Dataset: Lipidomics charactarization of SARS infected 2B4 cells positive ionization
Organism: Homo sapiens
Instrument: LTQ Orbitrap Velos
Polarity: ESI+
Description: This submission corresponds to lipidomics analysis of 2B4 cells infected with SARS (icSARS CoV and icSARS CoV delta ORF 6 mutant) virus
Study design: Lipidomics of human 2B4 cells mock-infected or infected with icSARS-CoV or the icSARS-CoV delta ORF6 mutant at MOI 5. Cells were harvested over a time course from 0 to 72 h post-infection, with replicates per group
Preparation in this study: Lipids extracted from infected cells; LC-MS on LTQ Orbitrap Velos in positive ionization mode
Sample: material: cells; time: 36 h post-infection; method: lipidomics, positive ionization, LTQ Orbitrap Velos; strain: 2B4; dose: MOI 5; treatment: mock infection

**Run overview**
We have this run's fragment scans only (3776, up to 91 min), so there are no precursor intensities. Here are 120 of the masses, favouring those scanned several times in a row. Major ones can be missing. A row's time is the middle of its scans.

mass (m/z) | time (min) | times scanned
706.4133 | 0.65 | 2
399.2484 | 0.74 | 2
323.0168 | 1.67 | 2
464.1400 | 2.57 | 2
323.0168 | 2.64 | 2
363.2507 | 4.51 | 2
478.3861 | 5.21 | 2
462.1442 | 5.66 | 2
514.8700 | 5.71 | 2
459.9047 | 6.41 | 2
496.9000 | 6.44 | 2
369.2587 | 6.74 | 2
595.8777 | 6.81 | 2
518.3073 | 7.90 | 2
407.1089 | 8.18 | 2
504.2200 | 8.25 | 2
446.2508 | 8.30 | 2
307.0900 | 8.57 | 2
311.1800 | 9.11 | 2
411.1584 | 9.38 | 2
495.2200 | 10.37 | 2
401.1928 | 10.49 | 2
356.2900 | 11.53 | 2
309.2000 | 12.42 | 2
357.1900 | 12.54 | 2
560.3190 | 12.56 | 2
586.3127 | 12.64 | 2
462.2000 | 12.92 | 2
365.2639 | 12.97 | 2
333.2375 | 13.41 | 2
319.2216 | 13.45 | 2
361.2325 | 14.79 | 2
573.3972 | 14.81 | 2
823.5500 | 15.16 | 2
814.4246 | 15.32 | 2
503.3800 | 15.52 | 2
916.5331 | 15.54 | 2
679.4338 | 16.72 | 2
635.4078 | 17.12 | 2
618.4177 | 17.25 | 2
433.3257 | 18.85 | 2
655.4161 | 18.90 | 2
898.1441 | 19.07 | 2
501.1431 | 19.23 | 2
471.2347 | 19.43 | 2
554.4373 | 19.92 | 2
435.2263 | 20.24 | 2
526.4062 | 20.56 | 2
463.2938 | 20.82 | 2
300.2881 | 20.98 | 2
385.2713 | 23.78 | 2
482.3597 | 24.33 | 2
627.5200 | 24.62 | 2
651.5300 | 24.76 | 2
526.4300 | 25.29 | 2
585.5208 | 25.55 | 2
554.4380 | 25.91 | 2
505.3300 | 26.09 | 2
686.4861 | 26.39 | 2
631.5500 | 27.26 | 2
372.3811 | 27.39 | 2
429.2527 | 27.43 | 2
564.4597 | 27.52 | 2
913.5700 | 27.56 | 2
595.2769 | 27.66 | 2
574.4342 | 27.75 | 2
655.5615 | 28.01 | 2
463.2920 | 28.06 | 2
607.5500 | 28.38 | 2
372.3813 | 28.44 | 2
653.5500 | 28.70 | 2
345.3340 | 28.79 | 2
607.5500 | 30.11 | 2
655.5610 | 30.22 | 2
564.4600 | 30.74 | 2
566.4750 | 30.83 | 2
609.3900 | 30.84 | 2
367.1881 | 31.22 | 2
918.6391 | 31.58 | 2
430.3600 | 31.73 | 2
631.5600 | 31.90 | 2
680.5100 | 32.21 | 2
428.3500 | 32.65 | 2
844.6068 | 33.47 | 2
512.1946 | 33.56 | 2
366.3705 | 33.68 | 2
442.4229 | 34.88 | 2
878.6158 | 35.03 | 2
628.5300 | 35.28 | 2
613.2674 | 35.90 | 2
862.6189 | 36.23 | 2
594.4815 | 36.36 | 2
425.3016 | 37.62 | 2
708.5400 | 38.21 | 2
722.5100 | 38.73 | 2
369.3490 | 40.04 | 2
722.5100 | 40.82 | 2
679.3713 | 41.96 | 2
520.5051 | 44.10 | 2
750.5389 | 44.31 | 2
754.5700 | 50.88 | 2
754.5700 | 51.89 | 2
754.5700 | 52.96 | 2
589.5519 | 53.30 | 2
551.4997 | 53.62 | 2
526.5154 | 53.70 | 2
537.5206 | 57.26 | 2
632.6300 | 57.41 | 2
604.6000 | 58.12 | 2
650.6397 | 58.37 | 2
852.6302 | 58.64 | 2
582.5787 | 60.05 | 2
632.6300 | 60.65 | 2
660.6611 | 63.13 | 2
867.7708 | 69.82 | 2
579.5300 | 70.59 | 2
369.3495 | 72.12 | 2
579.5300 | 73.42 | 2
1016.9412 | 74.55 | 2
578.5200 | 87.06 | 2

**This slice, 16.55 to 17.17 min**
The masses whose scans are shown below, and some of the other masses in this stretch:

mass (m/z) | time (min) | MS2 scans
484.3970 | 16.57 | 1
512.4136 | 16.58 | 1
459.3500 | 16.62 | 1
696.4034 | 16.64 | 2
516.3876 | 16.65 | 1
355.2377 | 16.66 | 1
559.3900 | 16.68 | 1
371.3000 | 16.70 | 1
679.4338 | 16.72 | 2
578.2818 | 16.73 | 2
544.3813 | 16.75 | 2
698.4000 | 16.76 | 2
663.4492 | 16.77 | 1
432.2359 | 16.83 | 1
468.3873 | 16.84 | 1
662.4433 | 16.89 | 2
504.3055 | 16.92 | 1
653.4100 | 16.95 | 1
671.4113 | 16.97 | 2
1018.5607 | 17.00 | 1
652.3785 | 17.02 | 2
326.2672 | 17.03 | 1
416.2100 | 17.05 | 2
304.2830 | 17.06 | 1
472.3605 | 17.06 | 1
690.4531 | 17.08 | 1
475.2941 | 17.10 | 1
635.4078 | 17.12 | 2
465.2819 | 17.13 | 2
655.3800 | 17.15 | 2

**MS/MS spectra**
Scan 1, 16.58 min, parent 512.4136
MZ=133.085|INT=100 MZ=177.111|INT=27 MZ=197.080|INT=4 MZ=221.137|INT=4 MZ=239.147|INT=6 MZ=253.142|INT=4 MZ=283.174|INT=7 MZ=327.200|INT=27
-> Ion C26H58NO8+, likely [M+NH4]+ of C26H54O8; structure open. Estimated probability 0.96. Class: Organooxygen compounds.
Chance of each structure for C26H54O8 [M+NH4]+:
  Dodecylheptaglycol, CCCCCCCCCCCCOCCOCCOCCOCCOCCOCCOCCO 34%
  CCCCCCCCCCC(C)OCCOCCOCCOCCOCCOCCOCCO (in silico) 4%
  CCCCCCCC(CCCC)OCCOCCOCCOCCOCCOCCOCCO 4%
  not listed 58%
Peaks:
  327.200: C14H31O8+ (loss of C12H27N)
  283.174: C12H27O7+
  239.147: C10H23O6+
  197.080: C10H13O4+
  177.111: C8H17O4+
  133.085: C6H13O3+

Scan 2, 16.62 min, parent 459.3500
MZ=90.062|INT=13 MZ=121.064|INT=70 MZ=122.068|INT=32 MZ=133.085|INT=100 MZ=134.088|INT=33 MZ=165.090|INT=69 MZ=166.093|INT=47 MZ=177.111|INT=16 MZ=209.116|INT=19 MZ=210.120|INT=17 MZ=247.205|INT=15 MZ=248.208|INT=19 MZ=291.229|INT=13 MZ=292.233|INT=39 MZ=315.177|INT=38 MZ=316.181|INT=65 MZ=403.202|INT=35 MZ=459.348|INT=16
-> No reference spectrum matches. Formula: undetermined. Low-mass fragments fit 133.085 C6H13O3+, 121.064 C8H9O+.

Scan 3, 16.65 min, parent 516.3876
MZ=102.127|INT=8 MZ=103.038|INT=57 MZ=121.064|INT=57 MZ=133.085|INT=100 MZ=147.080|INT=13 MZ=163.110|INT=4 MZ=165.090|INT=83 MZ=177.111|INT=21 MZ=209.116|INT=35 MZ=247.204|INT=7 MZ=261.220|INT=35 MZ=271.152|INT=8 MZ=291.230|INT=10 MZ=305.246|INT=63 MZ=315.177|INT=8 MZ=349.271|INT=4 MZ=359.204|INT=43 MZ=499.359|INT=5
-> Ion C28H54NO7+, likely [M+NH4]+ of C28H50O7; structure open. Estimated probability 0.97.
Peaks:
  499.359: C28H51O7+ (loss of NH3)
  359.204: C18H31O7+ (loss of C10H23N)
  271.152: C14H23O5+
  261.220: C18H29O+
  247.204: C17H27O+
  209.116: C12H17O3+
  165.090: C10H13O2+
  147.080: C10H11O+
  121.064: C8H9O+
  103.038: C4H7O3+

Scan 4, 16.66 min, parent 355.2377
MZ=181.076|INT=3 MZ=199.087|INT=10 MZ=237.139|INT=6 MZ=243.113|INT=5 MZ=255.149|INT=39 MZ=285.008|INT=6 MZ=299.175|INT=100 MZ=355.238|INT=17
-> Likely calcium adduct ion: CaC18H37NO3+. Estimated probability 0.71.

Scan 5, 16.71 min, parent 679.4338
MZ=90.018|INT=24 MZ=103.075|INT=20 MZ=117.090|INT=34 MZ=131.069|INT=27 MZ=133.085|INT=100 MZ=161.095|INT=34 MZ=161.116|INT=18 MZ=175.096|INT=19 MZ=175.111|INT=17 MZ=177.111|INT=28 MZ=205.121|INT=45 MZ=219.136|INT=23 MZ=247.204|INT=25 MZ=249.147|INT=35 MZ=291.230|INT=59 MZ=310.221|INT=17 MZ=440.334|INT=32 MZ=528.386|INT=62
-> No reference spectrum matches. Candidate ion formulas, none certain: C33H63N2O12+, score 0.20. Low-mass fragments fit 161.116 C8H17O3+, 133.085 C6H13O3+, 131.069 C6H11O3+, 117.090 C6H13O2+, 103.075 C5H11O2+.

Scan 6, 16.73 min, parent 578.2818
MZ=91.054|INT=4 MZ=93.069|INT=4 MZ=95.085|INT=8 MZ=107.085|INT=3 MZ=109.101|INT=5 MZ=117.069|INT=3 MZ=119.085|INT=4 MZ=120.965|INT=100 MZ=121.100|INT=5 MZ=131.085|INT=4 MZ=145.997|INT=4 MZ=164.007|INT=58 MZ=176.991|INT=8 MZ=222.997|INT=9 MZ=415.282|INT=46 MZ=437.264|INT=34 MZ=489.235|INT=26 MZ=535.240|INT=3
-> The ion is C28H46NNaO8P+. Estimated probability 0.98. Class: Glycerophospholipids.
Peaks:
  489.235: C25H39NaO6P+ (loss of C3H7NO2)
  437.264: C26H38NaO4+ (loss of C2H8NO4P)
  415.282: C26H39O4+ (loss of C2H7NNaO4P)
  222.997: C4H9NaO7P+
  176.991: C3H7NaO5P+
  164.007: C2H8NNaO4P+
  121.100: C9H13+
  119.085: C9H11+
  109.101: C8H13+
  95.085: C7H11+
  93.069: C7H9+

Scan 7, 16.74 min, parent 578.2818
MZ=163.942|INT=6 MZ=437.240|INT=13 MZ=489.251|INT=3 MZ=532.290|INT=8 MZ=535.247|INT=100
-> The ion is C28H46NNaO8P+. A better scan would help confirm this.

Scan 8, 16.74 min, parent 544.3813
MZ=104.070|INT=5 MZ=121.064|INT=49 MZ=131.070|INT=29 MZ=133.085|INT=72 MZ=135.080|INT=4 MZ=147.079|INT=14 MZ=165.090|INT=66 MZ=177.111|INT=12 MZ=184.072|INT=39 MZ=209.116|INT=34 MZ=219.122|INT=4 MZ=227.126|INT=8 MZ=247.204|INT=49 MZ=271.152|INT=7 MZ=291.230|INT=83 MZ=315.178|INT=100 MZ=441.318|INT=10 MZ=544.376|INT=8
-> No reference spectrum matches. Candidate ion formulas, none certain: C29H54NO8+, score 0.81. Under C29H54NO8+: fragment formulas: 441.318 C25H45O6+, 315.178 C16H27O6+, 291.230 C19H31O2+, 271.152 C14H23O5+, 247.204 C17H27O+, 227.126 C12H19O4+, 219.122 C10H19O5+, 209.116 C12H17O3+, 165.090 C10H13O2+, 147.079 C10H11O+, 135.080 C9H11O+, 131.070 C6H11O3+, 121.064 C8H9O+.

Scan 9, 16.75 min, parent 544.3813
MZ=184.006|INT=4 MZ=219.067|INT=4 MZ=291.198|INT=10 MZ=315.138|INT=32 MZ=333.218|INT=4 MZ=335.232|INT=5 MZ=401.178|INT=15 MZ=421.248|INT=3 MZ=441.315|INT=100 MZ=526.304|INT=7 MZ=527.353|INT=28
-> Best ion formula, uncertain: C29H54NO8+. A better scan would help confirm this. Some main peaks are unassigned, so the spectrum may be mixed.

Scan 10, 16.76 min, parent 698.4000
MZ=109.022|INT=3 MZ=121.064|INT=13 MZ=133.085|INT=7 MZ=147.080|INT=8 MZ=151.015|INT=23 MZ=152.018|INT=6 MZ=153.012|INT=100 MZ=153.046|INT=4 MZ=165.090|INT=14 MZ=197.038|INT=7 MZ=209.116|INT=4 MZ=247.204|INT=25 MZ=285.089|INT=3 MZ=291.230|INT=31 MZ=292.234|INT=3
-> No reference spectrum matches. Formula: undetermined. Low-mass fragments fit 133.085 C6H13O3+, 121.064 C8H9O+.

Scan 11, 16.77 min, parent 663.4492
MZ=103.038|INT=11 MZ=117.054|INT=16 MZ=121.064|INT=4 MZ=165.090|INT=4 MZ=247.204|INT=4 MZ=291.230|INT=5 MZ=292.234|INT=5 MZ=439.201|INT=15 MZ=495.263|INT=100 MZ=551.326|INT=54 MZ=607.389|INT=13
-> Likely Tris(2,4-di-tert-butylphenyl)phosphate, CC(C)(C)c1ccc(OP(=O)(Oc2ccc(C(C)(C)C)cc2C(C)(C)C)Oc2ccc(C(C)(C)C)cc2C(C)(C)C)c(C(C)(C)C)c1 or a close isomer (C42H63O4P, [M+H]+). Estimated probability 0.73.
Chance of each structure for C42H63O4P [M+H]+:
  Tris(2,4-di-tert-butylphenyl)phosphate, CC(C)(C)c1ccc(OP(=O)(Oc2ccc(C(C)(C)C)cc2C(C)(C)C)Oc2ccc(C(C)(C)C)cc2C(C)(C)C)c(C(C)(C)C)c1 39%
  tris(3,5-ditert-butylphenyl) phosphate, CC(C)(C)c1cc(OP(=O)(Oc2cc(C(C)(C)C)cc(C(C)(C)C)c2)Oc2cc(C(C)(C)C)cc(C(C)(C)C)c2)cc(C(C)(C)C)c1 4%
  not listed 57%
Peaks:
  607.389: C38H56O4P+ (loss of C4H8)
  551.326: C34H48O4P+ (loss of C8H16)
  495.263: C30H40O4P+ (loss of C12H24)
  439.201: C26H32O4P+

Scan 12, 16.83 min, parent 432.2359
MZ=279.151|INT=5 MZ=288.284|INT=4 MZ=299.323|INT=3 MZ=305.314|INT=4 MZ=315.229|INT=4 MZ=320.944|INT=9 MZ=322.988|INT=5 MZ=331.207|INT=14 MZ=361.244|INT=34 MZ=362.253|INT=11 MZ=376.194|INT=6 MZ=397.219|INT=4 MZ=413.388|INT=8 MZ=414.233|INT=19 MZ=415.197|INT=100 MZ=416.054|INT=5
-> Best ion formula, uncertain: C24H34NO6+. A better scan would help confirm this.

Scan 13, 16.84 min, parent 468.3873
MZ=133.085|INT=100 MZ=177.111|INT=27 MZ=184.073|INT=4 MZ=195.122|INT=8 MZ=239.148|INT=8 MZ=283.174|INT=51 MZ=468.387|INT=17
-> Ion C24H54NO7+, likely [M+NH4]+ of C24H50O7; structure open. Estimated probability 0.96.
Peaks:
  468.387: precursor
  283.174: C12H27O7+ (loss of C12H27N)
  239.148: C10H23O6+
  195.122: C8H19O5+

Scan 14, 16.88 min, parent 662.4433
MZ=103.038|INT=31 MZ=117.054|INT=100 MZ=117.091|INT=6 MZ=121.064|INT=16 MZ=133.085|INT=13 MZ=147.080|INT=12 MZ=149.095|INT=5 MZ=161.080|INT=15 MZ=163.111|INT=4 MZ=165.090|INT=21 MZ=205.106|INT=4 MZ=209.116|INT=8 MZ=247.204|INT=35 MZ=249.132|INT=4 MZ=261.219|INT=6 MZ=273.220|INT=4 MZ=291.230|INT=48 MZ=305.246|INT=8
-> [M+NH4]+ of C34H60O11; a weak lead is CCCCCCCCCc1ccc(OCCOCCOCCOCCOCCOCCOCCOCCOCC(=O)OC)cc1 or something close to it. Estimated probability 0.52. Class: Phenol ethers.
Chance of each structure for C34H60O11 [M+NH4]+:
  CCCCCCCCCc1ccc(OCCOCCOCCOCCOCCOCCOCCOCCOCC(=O)OC)cc1 41%
  CCCCCCCCCc1ccc(OCCOCCOCCOCCOCCOCCOCCOCCOCCC(=O)O)cc1 17%
  not listed 42%
Peaks:
  305.246: C20H33O2+
  291.230: C19H31O2+
  261.219: C18H29O+
  249.132: C11H21O6+
  247.204: C17H27O+
  209.116: C12H17O3+
  165.090: C10H13O2+
  161.080: C7H13O4+
  149.095: C10H13O+
  147.080: C10H11O+
  133.085: C6H13O3+
  121.064: C8H9O+
  117.091: C6H13O2+
  117.054: C5H9O3+
  103.038: C4H7O3+

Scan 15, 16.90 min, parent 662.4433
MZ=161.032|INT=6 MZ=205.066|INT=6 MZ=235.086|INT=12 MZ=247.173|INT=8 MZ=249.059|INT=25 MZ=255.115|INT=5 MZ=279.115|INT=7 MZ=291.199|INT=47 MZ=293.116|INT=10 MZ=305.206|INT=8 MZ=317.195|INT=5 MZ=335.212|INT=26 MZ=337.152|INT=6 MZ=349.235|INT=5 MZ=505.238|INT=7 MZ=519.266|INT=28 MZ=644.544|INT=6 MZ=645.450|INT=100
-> The ion is C34H64NO11+. A better scan would help confirm this.

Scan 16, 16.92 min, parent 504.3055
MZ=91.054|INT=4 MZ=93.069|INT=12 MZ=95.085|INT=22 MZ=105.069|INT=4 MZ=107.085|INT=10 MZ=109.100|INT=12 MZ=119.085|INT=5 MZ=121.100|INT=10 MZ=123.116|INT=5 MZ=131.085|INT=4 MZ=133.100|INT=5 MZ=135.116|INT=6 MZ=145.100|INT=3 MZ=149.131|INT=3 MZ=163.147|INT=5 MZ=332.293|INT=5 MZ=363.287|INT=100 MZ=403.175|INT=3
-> lysophosphatidylethanolamine; LPE 20:3; C25H46NO7P; [M+H]+.
Peaks:
  363.287: C23H39O3+ (loss of C2H8NO4P)
  332.293: C22H38NO+ (loss of C3H9O6P)
  163.147: C12H19+
  135.116: C10H15+
  133.100: C10H13+
  123.116: C9H15+
  121.100: C9H13+
  119.085: C9H11+
  109.100: C8H13+
  107.085: C8H11+
  95.085: C7H11+
  93.069: C7H9+

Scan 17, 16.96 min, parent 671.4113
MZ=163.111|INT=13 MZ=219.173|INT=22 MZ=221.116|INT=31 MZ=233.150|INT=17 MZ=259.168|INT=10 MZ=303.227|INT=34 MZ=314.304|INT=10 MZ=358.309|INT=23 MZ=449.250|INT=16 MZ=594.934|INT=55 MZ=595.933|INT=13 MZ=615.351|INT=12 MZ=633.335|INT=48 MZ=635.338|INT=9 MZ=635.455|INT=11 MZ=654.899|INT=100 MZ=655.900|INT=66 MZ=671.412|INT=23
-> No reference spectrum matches. Formula: undetermined. Precursor loses C4H8 to 615.351. Low-mass fragments fit 163.111 C11H15O+.

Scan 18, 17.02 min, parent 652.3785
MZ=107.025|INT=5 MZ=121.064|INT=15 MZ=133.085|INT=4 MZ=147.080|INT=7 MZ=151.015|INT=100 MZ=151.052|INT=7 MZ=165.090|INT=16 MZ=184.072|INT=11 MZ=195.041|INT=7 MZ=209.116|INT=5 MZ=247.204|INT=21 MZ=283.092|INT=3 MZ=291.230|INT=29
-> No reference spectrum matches. Candidate ion formulas, none certain: C31H59NO11P+, score 0.74. Under C31H59NO11P+: assigned ions: 291.230 C19H31O2+, 247.204 C17H27O+, 209.116 C12H17O3+, 195.041 C6H12O5P+, 184.072 C5H15NO4P+, 165.090 C10H13O2+, 151.052 C5H12O3P+, 151.015 C4H8O4P+, 147.080 C10H11O+, 121.064 C8H9O+.

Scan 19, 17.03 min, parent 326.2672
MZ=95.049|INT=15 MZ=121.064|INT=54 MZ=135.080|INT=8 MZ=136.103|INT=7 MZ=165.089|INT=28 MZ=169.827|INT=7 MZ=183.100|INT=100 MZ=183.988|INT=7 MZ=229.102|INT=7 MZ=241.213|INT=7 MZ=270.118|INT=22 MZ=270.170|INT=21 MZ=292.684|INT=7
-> Best ion formula, uncertain: C19H36NO3+. Estimated probability 0.57.
Chance of each structure for C19H32O3 [M+NH4]+:
  2-[2-(4-nonylphenoxy)ethoxy]ethanol, CCCCCCCCCc1ccc(OCCOCCO)cc1 28%
  not listed 72%
Peaks:
  183.100: C10H15O3+ (loss of C9H21N)
  165.089: C10H13O2+
  135.080: C9H11O+
  121.064: C8H9O+
  95.049: C6H7O+

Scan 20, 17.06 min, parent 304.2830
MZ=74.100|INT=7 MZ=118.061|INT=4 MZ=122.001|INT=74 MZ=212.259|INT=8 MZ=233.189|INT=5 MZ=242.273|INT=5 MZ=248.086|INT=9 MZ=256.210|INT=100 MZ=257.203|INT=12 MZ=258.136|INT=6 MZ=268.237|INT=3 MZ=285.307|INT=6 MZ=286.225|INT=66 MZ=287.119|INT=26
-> The ion is C17H38NO3+. A better scan would help confirm this. Some main peaks are unassigned, so the spectrum may be mixed.

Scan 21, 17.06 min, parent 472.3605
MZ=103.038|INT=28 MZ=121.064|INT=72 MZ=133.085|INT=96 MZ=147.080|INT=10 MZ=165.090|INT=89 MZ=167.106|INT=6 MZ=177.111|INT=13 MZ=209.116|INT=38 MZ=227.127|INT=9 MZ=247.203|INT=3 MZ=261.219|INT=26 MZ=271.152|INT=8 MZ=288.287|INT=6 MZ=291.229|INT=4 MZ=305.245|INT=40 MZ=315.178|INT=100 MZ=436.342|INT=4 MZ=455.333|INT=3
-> Ion C26H50NO6+, likely [M+NH4]+ of C26H46O6; structure open. Estimated probability 0.92.
Chance of each structure for C26H46O6 [M+NH4]+:
  CCCCCCCCCCc1ccc(OCCOCCOCCOCCOCCO)cc1 (in silico) 15%
  not listed 85%
Peaks:
  315.178: C16H27O6+ (loss of C10H23N)
  271.152: C14H23O5+
  227.127: C12H19O4+
  209.116: C12H17O3+
  167.106: C10H15O2+
  165.090: C10H13O2+
  147.080: C10H11O+
  121.064: C8H9O+
  103.038: C4H7O3+

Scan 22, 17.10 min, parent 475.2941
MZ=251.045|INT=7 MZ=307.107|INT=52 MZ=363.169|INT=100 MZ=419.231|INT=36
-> Ion C28H44O4P+, likely [M+H]+ of C28H43O4P; structure open. Estimated probability 0.99. Class: Organic phosphoric acids and derivatives.
Chance of each structure for C28H43O4P [M+H]+:
  bis(2,4-ditert-butylphenyl) hydrogen phosphate, CC(C)(C)c1ccc(OP(=O)(O)Oc2ccc(C(C)(C)C)cc2C(C)(C)C)c(C(C)(C)C)c1 36%
  not listed 64%
Peaks:
  419.231: C24H36O4P+ (loss of C4H8)
  363.169: C20H28O4P+ (loss of C8H16)
  307.107: C16H20O4P+ (loss of C12H24)
  251.045: C12H12O4P+

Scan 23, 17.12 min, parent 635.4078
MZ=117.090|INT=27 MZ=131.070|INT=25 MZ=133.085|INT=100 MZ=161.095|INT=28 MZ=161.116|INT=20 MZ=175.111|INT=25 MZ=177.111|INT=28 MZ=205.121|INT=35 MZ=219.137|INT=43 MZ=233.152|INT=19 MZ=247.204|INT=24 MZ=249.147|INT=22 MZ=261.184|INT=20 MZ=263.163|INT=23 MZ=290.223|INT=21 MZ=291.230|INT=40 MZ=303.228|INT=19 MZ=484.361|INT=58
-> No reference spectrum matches. Candidate ion formulas, none certain: C31H59N2O11+, score 0.23. Low-mass fragments fit 161.116 C8H17O3+, 133.085 C6H13O3+, 131.070 C6H11O3+, 117.090 C6H13O2+.

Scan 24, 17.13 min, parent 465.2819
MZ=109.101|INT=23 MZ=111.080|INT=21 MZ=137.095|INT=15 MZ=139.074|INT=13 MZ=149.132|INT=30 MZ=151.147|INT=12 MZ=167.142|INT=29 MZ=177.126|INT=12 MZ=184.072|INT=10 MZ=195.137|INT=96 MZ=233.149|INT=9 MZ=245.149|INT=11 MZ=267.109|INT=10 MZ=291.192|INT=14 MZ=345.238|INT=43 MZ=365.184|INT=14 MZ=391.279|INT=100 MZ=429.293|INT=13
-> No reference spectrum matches. Formula: undetermined. Low-mass fragments fit 167.142 C11H19O+, 151.147 C11H19+, 149.132 C11H17+, 111.080 C7H11O+, 109.101 C8H13+.

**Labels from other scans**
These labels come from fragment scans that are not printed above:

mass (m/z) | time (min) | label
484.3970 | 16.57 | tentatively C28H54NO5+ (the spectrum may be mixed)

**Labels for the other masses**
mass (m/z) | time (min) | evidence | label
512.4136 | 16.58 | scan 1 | probably C26H54O8 [M+NH4]+
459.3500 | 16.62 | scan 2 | unlabelled
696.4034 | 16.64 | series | probably an ethoxylated polymer, one of a series 44.026 Da apart in neutral mass
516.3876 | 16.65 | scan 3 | probably C28H50O7 [M+NH4]+
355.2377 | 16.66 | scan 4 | probably a calcium adduct ion
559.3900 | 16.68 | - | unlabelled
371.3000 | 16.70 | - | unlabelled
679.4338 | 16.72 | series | probably an ethoxylated polymer, one of a series 44.026 Da apart in neutral mass
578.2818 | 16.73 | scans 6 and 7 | C28H46NNaO8P+
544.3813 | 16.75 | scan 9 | tentatively C29H54NO8+ (the spectrum may be mixed)
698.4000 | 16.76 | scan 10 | unlabelled
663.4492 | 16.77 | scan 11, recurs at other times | likely Tris(2,4-di-tert-butylphenyl)phosphate or an isomer, C42H63O4P [M+H]+, usually a lab contaminant (perhaps background, or a peak's tail)
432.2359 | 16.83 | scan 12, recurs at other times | tentatively C24H34NO6+ (perhaps background, or a peak's tail)
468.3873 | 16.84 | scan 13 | probably C24H50O7 [M+NH4]+
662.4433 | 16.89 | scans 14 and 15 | tentatively CCCCCCCCCc1ccc(OCCOCCOCCOCCOCCOCCOCCOCCOCC(=O)OC)cc1 or an isomer, C34H60O11 [M+NH4]+, usually a lab contaminant
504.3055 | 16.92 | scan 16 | LPE 20:3, C25H46NO7P [M+H]+
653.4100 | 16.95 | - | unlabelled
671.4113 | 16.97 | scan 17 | unlabelled
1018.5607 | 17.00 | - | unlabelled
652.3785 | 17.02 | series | probably an ethoxylated polymer, one of a series 44.026 Da apart in neutral mass
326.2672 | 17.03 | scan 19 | tentatively C19H36NO3+
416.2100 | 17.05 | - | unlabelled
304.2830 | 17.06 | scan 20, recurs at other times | probably C17H38NO3+ (the spectrum may be mixed) (perhaps background, or a peak's tail)
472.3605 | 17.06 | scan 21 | probably C26H46O6 [M+NH4]+
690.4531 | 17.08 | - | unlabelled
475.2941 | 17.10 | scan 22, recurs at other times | probably C28H43O4P [M+H]+ (perhaps background, or a peak's tail)
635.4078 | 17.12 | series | probably an ethoxylated polymer, one of a series 44.026 Da apart in neutral mass
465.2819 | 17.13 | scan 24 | unlabelled
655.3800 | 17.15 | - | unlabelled